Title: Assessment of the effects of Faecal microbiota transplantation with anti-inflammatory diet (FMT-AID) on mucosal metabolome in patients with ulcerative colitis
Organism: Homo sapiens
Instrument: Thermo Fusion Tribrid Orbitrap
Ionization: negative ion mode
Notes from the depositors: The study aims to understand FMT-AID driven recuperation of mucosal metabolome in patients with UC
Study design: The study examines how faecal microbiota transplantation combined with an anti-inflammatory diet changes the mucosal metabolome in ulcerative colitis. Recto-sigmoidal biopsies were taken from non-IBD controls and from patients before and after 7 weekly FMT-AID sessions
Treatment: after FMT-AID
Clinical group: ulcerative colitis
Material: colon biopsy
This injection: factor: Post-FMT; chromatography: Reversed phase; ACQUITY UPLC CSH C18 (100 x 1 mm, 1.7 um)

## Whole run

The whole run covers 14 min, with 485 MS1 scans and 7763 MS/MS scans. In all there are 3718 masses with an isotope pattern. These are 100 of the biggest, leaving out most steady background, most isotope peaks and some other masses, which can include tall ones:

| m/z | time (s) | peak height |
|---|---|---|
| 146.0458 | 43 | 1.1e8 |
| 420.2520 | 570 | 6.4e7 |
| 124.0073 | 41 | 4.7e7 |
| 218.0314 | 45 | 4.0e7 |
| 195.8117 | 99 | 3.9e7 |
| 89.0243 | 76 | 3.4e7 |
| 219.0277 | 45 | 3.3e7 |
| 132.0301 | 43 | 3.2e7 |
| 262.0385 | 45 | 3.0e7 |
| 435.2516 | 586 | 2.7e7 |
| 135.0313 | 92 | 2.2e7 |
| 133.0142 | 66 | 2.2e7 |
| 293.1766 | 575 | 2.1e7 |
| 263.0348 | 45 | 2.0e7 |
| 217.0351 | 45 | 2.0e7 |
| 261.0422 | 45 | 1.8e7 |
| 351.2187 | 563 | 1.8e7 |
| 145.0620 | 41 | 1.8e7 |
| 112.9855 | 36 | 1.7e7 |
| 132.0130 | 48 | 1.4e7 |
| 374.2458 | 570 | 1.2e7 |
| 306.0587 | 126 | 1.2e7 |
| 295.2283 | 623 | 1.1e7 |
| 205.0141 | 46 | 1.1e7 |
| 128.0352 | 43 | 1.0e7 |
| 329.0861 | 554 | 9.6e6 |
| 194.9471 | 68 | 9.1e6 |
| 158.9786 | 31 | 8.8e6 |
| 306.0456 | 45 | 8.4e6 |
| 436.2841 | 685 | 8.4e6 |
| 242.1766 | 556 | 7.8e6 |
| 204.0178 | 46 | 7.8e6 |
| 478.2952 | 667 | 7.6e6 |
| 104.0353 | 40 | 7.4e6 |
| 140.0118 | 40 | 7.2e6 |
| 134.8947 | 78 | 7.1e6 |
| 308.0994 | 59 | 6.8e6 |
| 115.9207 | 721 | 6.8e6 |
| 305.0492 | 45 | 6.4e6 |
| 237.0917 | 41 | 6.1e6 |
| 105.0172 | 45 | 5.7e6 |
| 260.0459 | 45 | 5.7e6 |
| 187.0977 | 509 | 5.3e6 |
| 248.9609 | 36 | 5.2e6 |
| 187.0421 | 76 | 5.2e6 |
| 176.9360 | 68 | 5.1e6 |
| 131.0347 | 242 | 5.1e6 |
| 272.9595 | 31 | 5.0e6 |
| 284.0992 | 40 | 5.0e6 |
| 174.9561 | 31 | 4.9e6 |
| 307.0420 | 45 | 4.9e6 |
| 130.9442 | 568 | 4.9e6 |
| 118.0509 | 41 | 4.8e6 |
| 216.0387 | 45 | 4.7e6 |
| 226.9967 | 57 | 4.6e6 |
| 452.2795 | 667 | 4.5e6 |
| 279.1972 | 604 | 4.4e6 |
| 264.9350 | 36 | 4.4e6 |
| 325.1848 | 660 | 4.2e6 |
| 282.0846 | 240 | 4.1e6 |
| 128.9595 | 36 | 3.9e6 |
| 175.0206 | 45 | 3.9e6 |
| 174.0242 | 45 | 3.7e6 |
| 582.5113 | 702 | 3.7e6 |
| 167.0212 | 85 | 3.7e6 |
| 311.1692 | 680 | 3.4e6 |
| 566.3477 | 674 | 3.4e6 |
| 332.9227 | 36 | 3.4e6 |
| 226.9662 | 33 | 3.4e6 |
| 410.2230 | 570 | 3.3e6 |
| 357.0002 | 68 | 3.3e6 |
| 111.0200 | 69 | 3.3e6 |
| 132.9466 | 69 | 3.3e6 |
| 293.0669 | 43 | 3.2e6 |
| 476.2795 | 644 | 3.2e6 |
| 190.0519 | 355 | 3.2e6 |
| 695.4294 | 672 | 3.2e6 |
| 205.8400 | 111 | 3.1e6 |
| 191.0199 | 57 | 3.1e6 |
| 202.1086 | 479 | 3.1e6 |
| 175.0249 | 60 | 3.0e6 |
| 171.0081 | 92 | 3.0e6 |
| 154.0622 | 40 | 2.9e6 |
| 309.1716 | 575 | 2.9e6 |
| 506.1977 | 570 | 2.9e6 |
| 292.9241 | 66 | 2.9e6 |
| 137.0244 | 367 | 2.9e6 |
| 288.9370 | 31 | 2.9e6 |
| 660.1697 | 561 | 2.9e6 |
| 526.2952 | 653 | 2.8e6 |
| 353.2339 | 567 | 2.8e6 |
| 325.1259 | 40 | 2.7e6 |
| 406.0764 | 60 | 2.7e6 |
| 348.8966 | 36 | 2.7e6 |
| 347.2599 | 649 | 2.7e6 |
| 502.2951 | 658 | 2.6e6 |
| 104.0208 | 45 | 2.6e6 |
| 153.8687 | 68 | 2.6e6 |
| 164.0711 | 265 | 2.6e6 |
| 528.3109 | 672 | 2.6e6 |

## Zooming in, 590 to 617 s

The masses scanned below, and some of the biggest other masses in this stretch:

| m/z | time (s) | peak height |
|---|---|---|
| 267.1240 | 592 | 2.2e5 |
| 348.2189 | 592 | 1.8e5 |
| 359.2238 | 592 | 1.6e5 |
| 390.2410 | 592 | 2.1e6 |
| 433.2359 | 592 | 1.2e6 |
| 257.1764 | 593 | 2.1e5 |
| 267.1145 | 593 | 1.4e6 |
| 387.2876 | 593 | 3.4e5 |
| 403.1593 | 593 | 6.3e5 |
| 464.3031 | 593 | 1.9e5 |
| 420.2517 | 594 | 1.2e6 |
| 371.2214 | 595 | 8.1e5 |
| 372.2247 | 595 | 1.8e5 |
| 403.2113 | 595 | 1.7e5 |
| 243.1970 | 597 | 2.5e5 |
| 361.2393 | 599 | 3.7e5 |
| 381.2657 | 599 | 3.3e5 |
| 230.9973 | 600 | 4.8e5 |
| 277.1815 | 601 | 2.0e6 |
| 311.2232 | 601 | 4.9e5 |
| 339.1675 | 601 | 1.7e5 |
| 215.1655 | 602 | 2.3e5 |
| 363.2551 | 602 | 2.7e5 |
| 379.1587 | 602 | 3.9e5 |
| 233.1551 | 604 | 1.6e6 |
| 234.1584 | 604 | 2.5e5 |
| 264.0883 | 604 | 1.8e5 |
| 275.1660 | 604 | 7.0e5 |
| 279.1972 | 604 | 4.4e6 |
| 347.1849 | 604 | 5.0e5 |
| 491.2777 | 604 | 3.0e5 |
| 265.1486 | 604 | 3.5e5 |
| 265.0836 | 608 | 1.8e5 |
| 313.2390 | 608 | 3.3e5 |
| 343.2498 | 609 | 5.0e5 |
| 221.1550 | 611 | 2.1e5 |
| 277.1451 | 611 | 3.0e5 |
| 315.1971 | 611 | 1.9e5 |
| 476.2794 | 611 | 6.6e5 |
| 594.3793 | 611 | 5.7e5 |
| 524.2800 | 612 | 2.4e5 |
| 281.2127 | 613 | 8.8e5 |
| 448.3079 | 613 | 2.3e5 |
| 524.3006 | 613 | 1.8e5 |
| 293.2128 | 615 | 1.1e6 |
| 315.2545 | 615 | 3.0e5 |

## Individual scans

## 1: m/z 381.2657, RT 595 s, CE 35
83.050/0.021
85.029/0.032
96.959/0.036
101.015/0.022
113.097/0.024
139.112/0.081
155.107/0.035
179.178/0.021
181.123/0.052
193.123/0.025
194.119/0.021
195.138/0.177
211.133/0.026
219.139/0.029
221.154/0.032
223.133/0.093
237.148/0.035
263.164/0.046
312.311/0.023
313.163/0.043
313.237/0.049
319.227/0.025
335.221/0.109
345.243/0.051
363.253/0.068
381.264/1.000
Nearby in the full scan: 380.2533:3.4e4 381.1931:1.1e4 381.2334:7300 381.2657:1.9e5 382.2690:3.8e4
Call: Likely formula C22H38O5 ([M-H]-, ion C22H37O5-).
Annotated peaks: 381.264 C22H37O5- (precursor); 363.253 C22H35O4-; 345.243 C22H33O3-; 335.221 C20H31O4-; 319.227 C20H31O3-; 313.237 C18H33O4-; 263.164 C16H23O3-; 237.148 C14H21O3-; 223.133 C13H19O3-; 221.154 C14H21O2-; 219.139 C14H19O2-; 211.133 C12H19O3-; 195.138 C12H19O2-; 193.123 C12H17O2-; 181.123 C11H17O2-; 155.107 C9H15O2-; 139.112 C9H15O-; 113.097 C7H13O-; 85.029 C4H5O2-; 83.050 C5H7O-

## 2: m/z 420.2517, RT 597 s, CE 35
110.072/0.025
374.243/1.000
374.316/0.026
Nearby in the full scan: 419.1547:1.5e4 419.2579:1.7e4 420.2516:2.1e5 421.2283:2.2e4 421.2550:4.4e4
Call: Composition C22H34N3O5-; not identified further.
Annotated peaks: 374.243 C21H32N3O3-

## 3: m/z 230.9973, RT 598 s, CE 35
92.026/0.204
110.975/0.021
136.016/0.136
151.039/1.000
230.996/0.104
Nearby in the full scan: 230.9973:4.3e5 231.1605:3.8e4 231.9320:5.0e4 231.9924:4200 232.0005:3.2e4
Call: Likely formula C8H8O6S ([M-H]-, ion C8H7O6S-).
Chance of each structure for C8H8O6S [M-H]-: 49% methyl-4-hydroxybenzoate O-sulfate, COC(=O)c1ccc(OS(=O)(=O)O)cc1; 4% Vanillin-4-sulfate, COc1cc(C=O)ccc1OS(=O)(=O)O; 3% COC(=O)c1cccc(OS(=O)(=O)O)c1 (in silico); 44% something else
Annotated peaks: 230.996 C8H7O6S- (precursor); 151.039 C8H7O3-; 136.016 C7H4O3-•; 92.026 C6H4O-•

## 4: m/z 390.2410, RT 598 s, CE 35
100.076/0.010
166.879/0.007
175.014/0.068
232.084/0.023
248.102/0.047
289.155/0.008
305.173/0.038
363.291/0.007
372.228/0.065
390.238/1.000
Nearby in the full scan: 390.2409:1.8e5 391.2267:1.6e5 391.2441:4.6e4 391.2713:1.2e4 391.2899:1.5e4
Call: Likely formula C21H33N3O4 ([M-H]-, ion C21H32N3O4-).
Chance of each structure for C21H33N3O4 [M-H]-: 14% CC(C)(C)C(=O)Nc1cc(NC(=O)C(C)(C)C)c(O)c(NC(=O)C(C)(C)C)c1 (in silico); 6% CC(C)(C)NC(=O)c1cc(NC(=O)C(C)(C)C)c(O)c(NC(=O)C(C)(C)C)c1; 3% CC(C)(C)NC(=O)c1cc(NC(=O)C(C)(C)C)cc(NC(=O)C(C)(C)C)c1O; 77% something else
Annotated peaks: 390.238 C21H32N3O4- (precursor); 372.228 C21H30N3O3-; 305.173 C18H25O4-; 289.155 C16H21N2O3-; 248.102 C12H14N3O3-; 232.084 C12H12N2O3-•; 100.076 C5H10NO-

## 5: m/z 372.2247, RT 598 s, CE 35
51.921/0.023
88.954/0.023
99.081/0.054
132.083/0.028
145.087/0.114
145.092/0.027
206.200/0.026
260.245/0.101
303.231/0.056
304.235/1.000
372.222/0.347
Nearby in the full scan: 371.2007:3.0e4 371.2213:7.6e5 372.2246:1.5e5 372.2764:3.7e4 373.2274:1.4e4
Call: No confident match or formula.

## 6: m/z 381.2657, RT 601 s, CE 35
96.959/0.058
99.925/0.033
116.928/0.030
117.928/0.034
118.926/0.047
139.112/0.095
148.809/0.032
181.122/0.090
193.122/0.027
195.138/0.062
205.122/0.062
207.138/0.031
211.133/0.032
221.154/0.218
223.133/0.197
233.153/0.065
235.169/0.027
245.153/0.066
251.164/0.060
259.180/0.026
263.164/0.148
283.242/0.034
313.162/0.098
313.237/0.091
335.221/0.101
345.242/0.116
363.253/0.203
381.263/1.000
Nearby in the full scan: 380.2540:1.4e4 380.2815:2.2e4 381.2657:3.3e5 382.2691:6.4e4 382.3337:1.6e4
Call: Likely formula C22H38O5 ([M-H]-, ion C22H37O5-).
Annotated peaks: 381.263 C22H37O5- (precursor); 363.253 C22H35O4-; 345.242 C22H33O3-; 335.221 C20H31O4-; 313.237 C18H33O4-; 283.242 C21H31-; 263.164 C16H23O3-; 251.164 C15H23O3-; 235.169 C15H23O2-; 233.153 C15H21O2-; 223.133 C13H19O3-; 221.154 C14H21O2-; 211.133 C12H19O3-; 207.138 C13H19O2-; 205.122 C13H17O2-; 195.138 C12H19O2-; 193.122 C12H17O2-; 181.122 C11H17O2-; 139.112 C9H15O-

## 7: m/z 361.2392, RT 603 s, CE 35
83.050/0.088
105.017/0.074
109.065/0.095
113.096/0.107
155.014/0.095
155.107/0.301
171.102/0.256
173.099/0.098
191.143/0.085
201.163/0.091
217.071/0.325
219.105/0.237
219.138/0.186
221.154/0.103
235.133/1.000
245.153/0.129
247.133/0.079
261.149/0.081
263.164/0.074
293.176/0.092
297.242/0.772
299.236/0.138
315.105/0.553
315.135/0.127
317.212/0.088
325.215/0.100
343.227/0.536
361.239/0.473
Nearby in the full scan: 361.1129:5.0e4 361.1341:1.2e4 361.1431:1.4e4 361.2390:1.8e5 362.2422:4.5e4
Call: Composition C22H33O4-; not identified further.
Chance of each structure for C22H34O4 [M-H]-: 23% O=C(O)CCCCCCC1C(=O)C=CC1C=CC(O)CC1CCCCC1; 5% CC#CCC(C)(C)C(O)C=CC1CCC(=O)C1CCCCCCC(=O)O; 3% O=C(O)CCCC=CCC1C2CCC(O2)C1C=CC(O)C1CCCCC1; 69% something else
Annotated peaks: 361.239 C22H33O4- (precursor); 343.227 C22H31O3-; 325.215 C22H29O2-; 317.212 C20H29O3-; 299.236 C21H31O-; 263.164 C16H23O3-; 261.149 C16H21O3-; 247.133 C15H19O3-; 245.153 C16H21O2-; 235.133 C14H19O3-; 221.154 C14H21O2-; 219.138 C14H19O2-; 201.163 C15H21-; 191.143 C13H19O-; 171.102 C9H15O3-; 155.107 C9H15O2-; 113.096 C7H13O-; 109.065 C7H9O-; 83.050 C5H7O-

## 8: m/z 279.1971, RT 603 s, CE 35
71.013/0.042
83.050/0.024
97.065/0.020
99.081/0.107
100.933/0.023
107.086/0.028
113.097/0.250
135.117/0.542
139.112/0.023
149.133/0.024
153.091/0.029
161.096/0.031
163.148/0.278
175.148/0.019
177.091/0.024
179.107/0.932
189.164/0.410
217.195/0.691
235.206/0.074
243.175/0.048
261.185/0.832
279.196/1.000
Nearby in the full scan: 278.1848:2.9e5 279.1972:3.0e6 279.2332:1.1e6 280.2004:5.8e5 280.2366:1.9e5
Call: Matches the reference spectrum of FA 17:3;O: C17H28O3, ion [M-H]-. The places of the oxygens and of any double bond are not determined.
Annotated peaks: 279.196 C17H27O3- (precursor); 261.185 C17H25O2-; 235.206 C16H27O-; 217.195 C16H25-; 189.164 C14H21-; 179.107 C11H15O2-; 163.148 C12H19-; 135.117 C10H15-; 113.097 C7H13O-

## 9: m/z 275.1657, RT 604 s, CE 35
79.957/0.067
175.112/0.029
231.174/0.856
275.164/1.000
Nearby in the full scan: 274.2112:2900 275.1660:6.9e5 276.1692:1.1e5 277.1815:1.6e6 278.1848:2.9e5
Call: Likely formula C17H24O3 ([M-H]-, ion C17H23O3-).
Chance of each structure for C17H24O3 [M-H]-: 46% 3,5-Di-tert-butyl-4-hydroxycinnamic acid, (E)-, CC(C)(C)c1cc(C=CC(=O)O)cc(C(C)(C)C)c1O; 4% CC(C(=O)O)=C1C=C(C(C)(C)C)C(=O)C(C(C)(C)C)=C1; 50% something else
Annotated peaks: 275.164 C17H23O3- (precursor); 231.174 C16H23O-

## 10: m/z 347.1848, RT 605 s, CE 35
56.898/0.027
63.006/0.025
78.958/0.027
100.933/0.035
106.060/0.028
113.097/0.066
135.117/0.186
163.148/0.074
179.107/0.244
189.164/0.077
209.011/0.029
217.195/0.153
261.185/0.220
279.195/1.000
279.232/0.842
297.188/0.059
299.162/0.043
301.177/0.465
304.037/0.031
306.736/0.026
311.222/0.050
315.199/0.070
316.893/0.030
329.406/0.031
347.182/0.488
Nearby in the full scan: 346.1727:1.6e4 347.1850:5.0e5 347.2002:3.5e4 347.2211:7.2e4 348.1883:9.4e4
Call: Comes out with scan 8, and together they fit one molecule, C17H28O3, as [M-H]- there and [M-H+HCOONa]- here. So this ion is probably C18H28NaO5-.
Annotated peaks: 347.182 C18H28NaO5- (precursor); 301.177 C17H26NaO3-; 299.162 C17H24NaO3-; 279.195 C17H27O3-; 261.185 C17H25O2-; 217.195 C16H25-; 189.164 C14H21-; 179.107 C11H15O2-; 163.148 C12H19-; 135.117 C10H15-; 113.097 C7H13O-

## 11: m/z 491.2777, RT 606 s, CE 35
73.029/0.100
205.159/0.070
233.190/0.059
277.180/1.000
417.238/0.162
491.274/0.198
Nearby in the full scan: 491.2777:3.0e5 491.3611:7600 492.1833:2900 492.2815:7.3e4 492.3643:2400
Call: Ranked ion formulas (unconfirmed): C26H39N2O7- 0.79. The first would be C26H40N2O7 as [M-H]-. If C26H39N2O7-: assigned ions: 417.238 C23H33N2O5-, 277.180 C17H25O3-, 233.190 C16H25O-, 205.159 C14H21O-, 73.029 C3H5O2-.

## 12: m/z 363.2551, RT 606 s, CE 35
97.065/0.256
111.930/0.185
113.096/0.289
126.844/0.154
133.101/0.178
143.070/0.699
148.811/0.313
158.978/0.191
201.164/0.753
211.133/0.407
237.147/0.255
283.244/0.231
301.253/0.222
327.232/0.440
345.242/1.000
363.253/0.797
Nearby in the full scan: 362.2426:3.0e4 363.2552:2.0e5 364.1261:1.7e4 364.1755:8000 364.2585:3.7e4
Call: Elutes with scan 1, and together they fit one molecule, C22H38O5, as [M-H]- there and [M-H-H2O]- here. Without that clue: Likely the lipid FA 22:4;O2 (C22H36O4, [M-H]-).
Annotated peaks: 363.253 C22H35O4- (precursor); 345.242 C22H33O3-; 327.232 C22H31O2-; 301.253 C21H33O-; 211.133 C12H19O3-; 201.164 C15H21-; 143.070 C7H11O3-; 133.101 C10H13-; 113.096 C7H13O-; 97.065 C6H9O-

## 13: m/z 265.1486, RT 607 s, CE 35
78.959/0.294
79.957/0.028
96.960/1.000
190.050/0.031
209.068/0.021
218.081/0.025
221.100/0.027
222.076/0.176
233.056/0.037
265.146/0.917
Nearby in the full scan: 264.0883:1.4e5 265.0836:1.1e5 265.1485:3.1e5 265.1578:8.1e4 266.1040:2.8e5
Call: Likely formula C12H26O4S ([M-H]-, ion C12H25O4S-). A better scan would help confirm this.
Chance of each structure for C12H26O4S [M-H]-: 24% Dodecyl sulfate, CCCCCCCCCCCCOS(=O)(=O)O; 5% dodecan-5-yl hydrogen sulfate, CCCCCCCC(CCCC)OS(=O)(=O)O; 5% dodecan-6-yl hydrogen sulfate, CCCCCCC(CCCCC)OS(=O)(=O)O; 4% 7-methylundecyl hydrogen sulfate, CCCCC(C)CCCCCCOS(=O)(=O)O; 3% 2-methylundecyl hydrogen sulfate, CCCCCCCCCC(C)COS(=O)(=O)O; 59% something else
Annotated peaks: 265.146 C12H25O4S- (precursor); 96.960 HO4S-

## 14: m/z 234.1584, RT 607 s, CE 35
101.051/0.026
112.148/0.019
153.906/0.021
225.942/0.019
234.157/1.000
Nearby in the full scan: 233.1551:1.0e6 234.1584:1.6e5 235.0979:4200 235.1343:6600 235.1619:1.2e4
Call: Best ion formula, uncertain: C15H21O2-. What was isolated is the M+1 isotope of that ion.

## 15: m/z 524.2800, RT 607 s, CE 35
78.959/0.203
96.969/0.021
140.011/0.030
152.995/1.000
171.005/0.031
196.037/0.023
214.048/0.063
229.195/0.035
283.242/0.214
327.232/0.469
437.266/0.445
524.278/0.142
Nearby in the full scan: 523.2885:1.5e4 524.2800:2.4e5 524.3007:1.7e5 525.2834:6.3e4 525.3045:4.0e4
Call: [M-H]- of LPE 22:6, C27H44NO7P (rule-based lipid annotation).
Annotated peaks: 524.278 C27H43NO7P- (precursor); 327.232 C22H31O2-; 283.242 C21H31-; 214.048 C5H13NO6P-; 152.995 C3H6O5P-; 78.959 O3P-

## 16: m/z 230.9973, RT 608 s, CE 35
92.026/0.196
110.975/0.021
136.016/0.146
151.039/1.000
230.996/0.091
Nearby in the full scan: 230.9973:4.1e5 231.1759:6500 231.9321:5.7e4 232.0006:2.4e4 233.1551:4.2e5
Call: Likely formula C8H8O6S ([M-H]-, ion C8H7O6S-).
Chance of each structure for C8H8O6S [M-H]-: 49% methyl-4-hydroxybenzoate O-sulfate, COC(=O)c1ccc(OS(=O)(=O)O)cc1; 4% Vanillin-4-sulfate, COc1cc(C=O)ccc1OS(=O)(=O)O; 3% COC(=O)c1cccc(OS(=O)(=O)O)c1 (in silico); 44% something else
Annotated peaks: 230.996 C8H7O6S- (precursor); 151.039 C8H7O3-; 136.016 C7H4O3-•; 92.026 C6H4O-•

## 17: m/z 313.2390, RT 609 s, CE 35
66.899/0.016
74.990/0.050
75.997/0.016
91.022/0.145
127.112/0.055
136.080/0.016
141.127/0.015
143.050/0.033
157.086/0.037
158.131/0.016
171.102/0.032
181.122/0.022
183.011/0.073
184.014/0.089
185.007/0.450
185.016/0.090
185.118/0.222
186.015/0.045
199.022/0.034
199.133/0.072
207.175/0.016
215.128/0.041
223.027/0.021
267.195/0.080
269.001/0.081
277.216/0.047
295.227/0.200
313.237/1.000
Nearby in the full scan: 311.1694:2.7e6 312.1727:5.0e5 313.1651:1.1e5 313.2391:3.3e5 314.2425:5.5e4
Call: Likely formula C18H34O4 ([M-H]-, ion C18H33O4-).

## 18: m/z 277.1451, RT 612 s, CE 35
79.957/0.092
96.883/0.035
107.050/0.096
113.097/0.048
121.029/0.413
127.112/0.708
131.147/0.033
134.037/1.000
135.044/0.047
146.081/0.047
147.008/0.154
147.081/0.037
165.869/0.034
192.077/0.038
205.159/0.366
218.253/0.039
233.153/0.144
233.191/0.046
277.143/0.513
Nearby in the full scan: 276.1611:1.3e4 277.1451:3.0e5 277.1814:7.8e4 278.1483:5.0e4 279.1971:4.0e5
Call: Likely formula C16H22O4 ([M-H]-, ion C16H21O4-).
Annotated peaks: 277.143 C16H21O4- (precursor); 233.153 C15H21O2-; 205.159 C14H21O-; 135.044 C8H7O2-; 134.037 C8H6O2-•; 127.112 C8H15O-; 121.029 C7H5O2-; 113.097 C7H13O-; 107.050 C7H7O-

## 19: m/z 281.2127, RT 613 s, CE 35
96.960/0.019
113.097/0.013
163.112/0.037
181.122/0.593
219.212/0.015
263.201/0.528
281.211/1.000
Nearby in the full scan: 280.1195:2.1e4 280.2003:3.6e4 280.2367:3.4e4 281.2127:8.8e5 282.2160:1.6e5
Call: Likely the lipid FA 17:2;O (C17H30O3, [M-H]-).
Annotated peaks: 281.211 C17H29O3- (precursor); 263.201 C17H27O2-; 181.122 C11H17O2-; 163.112 C11H15O-

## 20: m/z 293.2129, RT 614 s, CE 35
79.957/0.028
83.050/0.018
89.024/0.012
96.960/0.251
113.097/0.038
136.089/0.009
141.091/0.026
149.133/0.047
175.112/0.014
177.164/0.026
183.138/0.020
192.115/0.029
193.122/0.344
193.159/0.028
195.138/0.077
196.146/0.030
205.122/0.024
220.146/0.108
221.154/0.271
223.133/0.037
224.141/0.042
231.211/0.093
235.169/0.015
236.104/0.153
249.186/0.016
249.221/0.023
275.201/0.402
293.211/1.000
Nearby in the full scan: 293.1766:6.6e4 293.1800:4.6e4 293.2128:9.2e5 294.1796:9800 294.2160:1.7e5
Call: Likely formula C18H30O3 ([M-H]-, ion C18H29O3-).
Annotated peaks: 293.211 C18H29O3- (precursor); 275.201 C18H27O2-; 249.221 C17H29O-; 249.186 C16H25O2-; 231.211 C17H27-; 224.141 C13H20O3-•; 223.133 C13H19O3-; 221.154 C14H21O2-; 220.146 C14H20O2-•; 205.122 C13H17O2-; 195.138 C12H19O2-; 193.159 C13H21O-; 193.122 C12H17O2-; 183.138 C11H19O2-; 177.164 C13H21-; 149.133 C11H17-; 141.091 C8H13O2-; 113.097 C7H13O-; 83.050 C5H7O-

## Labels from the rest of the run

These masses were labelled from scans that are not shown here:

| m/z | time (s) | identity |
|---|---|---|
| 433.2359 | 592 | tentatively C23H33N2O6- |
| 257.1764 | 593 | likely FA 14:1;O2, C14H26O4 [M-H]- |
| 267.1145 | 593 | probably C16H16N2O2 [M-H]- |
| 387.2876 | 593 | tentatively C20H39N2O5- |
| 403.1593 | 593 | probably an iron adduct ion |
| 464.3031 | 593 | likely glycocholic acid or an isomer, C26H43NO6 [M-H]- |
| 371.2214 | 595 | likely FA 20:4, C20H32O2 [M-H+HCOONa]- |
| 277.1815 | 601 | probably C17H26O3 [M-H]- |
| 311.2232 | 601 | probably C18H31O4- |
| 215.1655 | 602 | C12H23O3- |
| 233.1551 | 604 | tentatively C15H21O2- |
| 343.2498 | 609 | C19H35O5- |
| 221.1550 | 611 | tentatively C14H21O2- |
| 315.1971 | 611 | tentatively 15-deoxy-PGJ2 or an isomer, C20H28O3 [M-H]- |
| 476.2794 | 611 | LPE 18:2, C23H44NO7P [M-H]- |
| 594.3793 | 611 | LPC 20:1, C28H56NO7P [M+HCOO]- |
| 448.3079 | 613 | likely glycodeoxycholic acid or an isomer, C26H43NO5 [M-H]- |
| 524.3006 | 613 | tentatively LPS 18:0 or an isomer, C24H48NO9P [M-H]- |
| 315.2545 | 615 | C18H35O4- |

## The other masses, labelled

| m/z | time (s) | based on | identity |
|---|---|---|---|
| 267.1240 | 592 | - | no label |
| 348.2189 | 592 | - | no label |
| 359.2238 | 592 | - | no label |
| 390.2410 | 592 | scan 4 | probably C21H33N3O4 [M-H]- |
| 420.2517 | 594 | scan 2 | C22H34N3O5- |
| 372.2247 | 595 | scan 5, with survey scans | probably an isotope peak of 371.2214 |
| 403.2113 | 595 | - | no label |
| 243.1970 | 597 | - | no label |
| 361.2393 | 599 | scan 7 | C22H33O4- |
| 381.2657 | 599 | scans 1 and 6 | probably C22H38O5 [M-H]- |
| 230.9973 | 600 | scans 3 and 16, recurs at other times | probably C8H8O6S [M-H]- (perhaps background, or a peak's tail) |
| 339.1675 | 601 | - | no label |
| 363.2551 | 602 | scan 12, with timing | likely FA 22:4;O2, C22H36O4 [M-H]-, though it may just be [M-H-H2O]- of the molecule that gives 381.2657 (C22H38O5) |
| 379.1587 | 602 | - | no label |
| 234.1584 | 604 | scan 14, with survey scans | probably an isotope peak of 233.1551 |
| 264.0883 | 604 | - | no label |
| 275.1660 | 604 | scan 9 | probably C17H24O3 [M-H]- |
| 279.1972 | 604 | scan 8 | putatively FA 17:3;O, C17H28O3 [M-H]- |
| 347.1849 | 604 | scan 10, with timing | probably [M-H+HCOONa]- of the molecule that gives 279.1972 (putatively FA 17:3;O) |
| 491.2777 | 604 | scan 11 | no label |
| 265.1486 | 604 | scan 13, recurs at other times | probably C12H26O4S [M-H]- (perhaps background, or a peak's tail) |
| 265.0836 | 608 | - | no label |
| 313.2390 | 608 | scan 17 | probably C18H34O4 [M-H]- |
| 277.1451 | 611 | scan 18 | probably C16H22O4 [M-H]- |
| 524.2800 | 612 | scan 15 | LPE 22:6, C27H44NO7P [M-H]- |
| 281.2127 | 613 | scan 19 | likely FA 17:2;O, C17H30O3 [M-H]- |
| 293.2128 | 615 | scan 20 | probably C18H30O3 [M-H]- |

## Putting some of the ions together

- At 604 s, 2 masses probably come from one molecule, putatively FA 17:3;O (C17H28O3): 279.1972 [M-H]- and 347.1849 [M-H+HCOONa]-.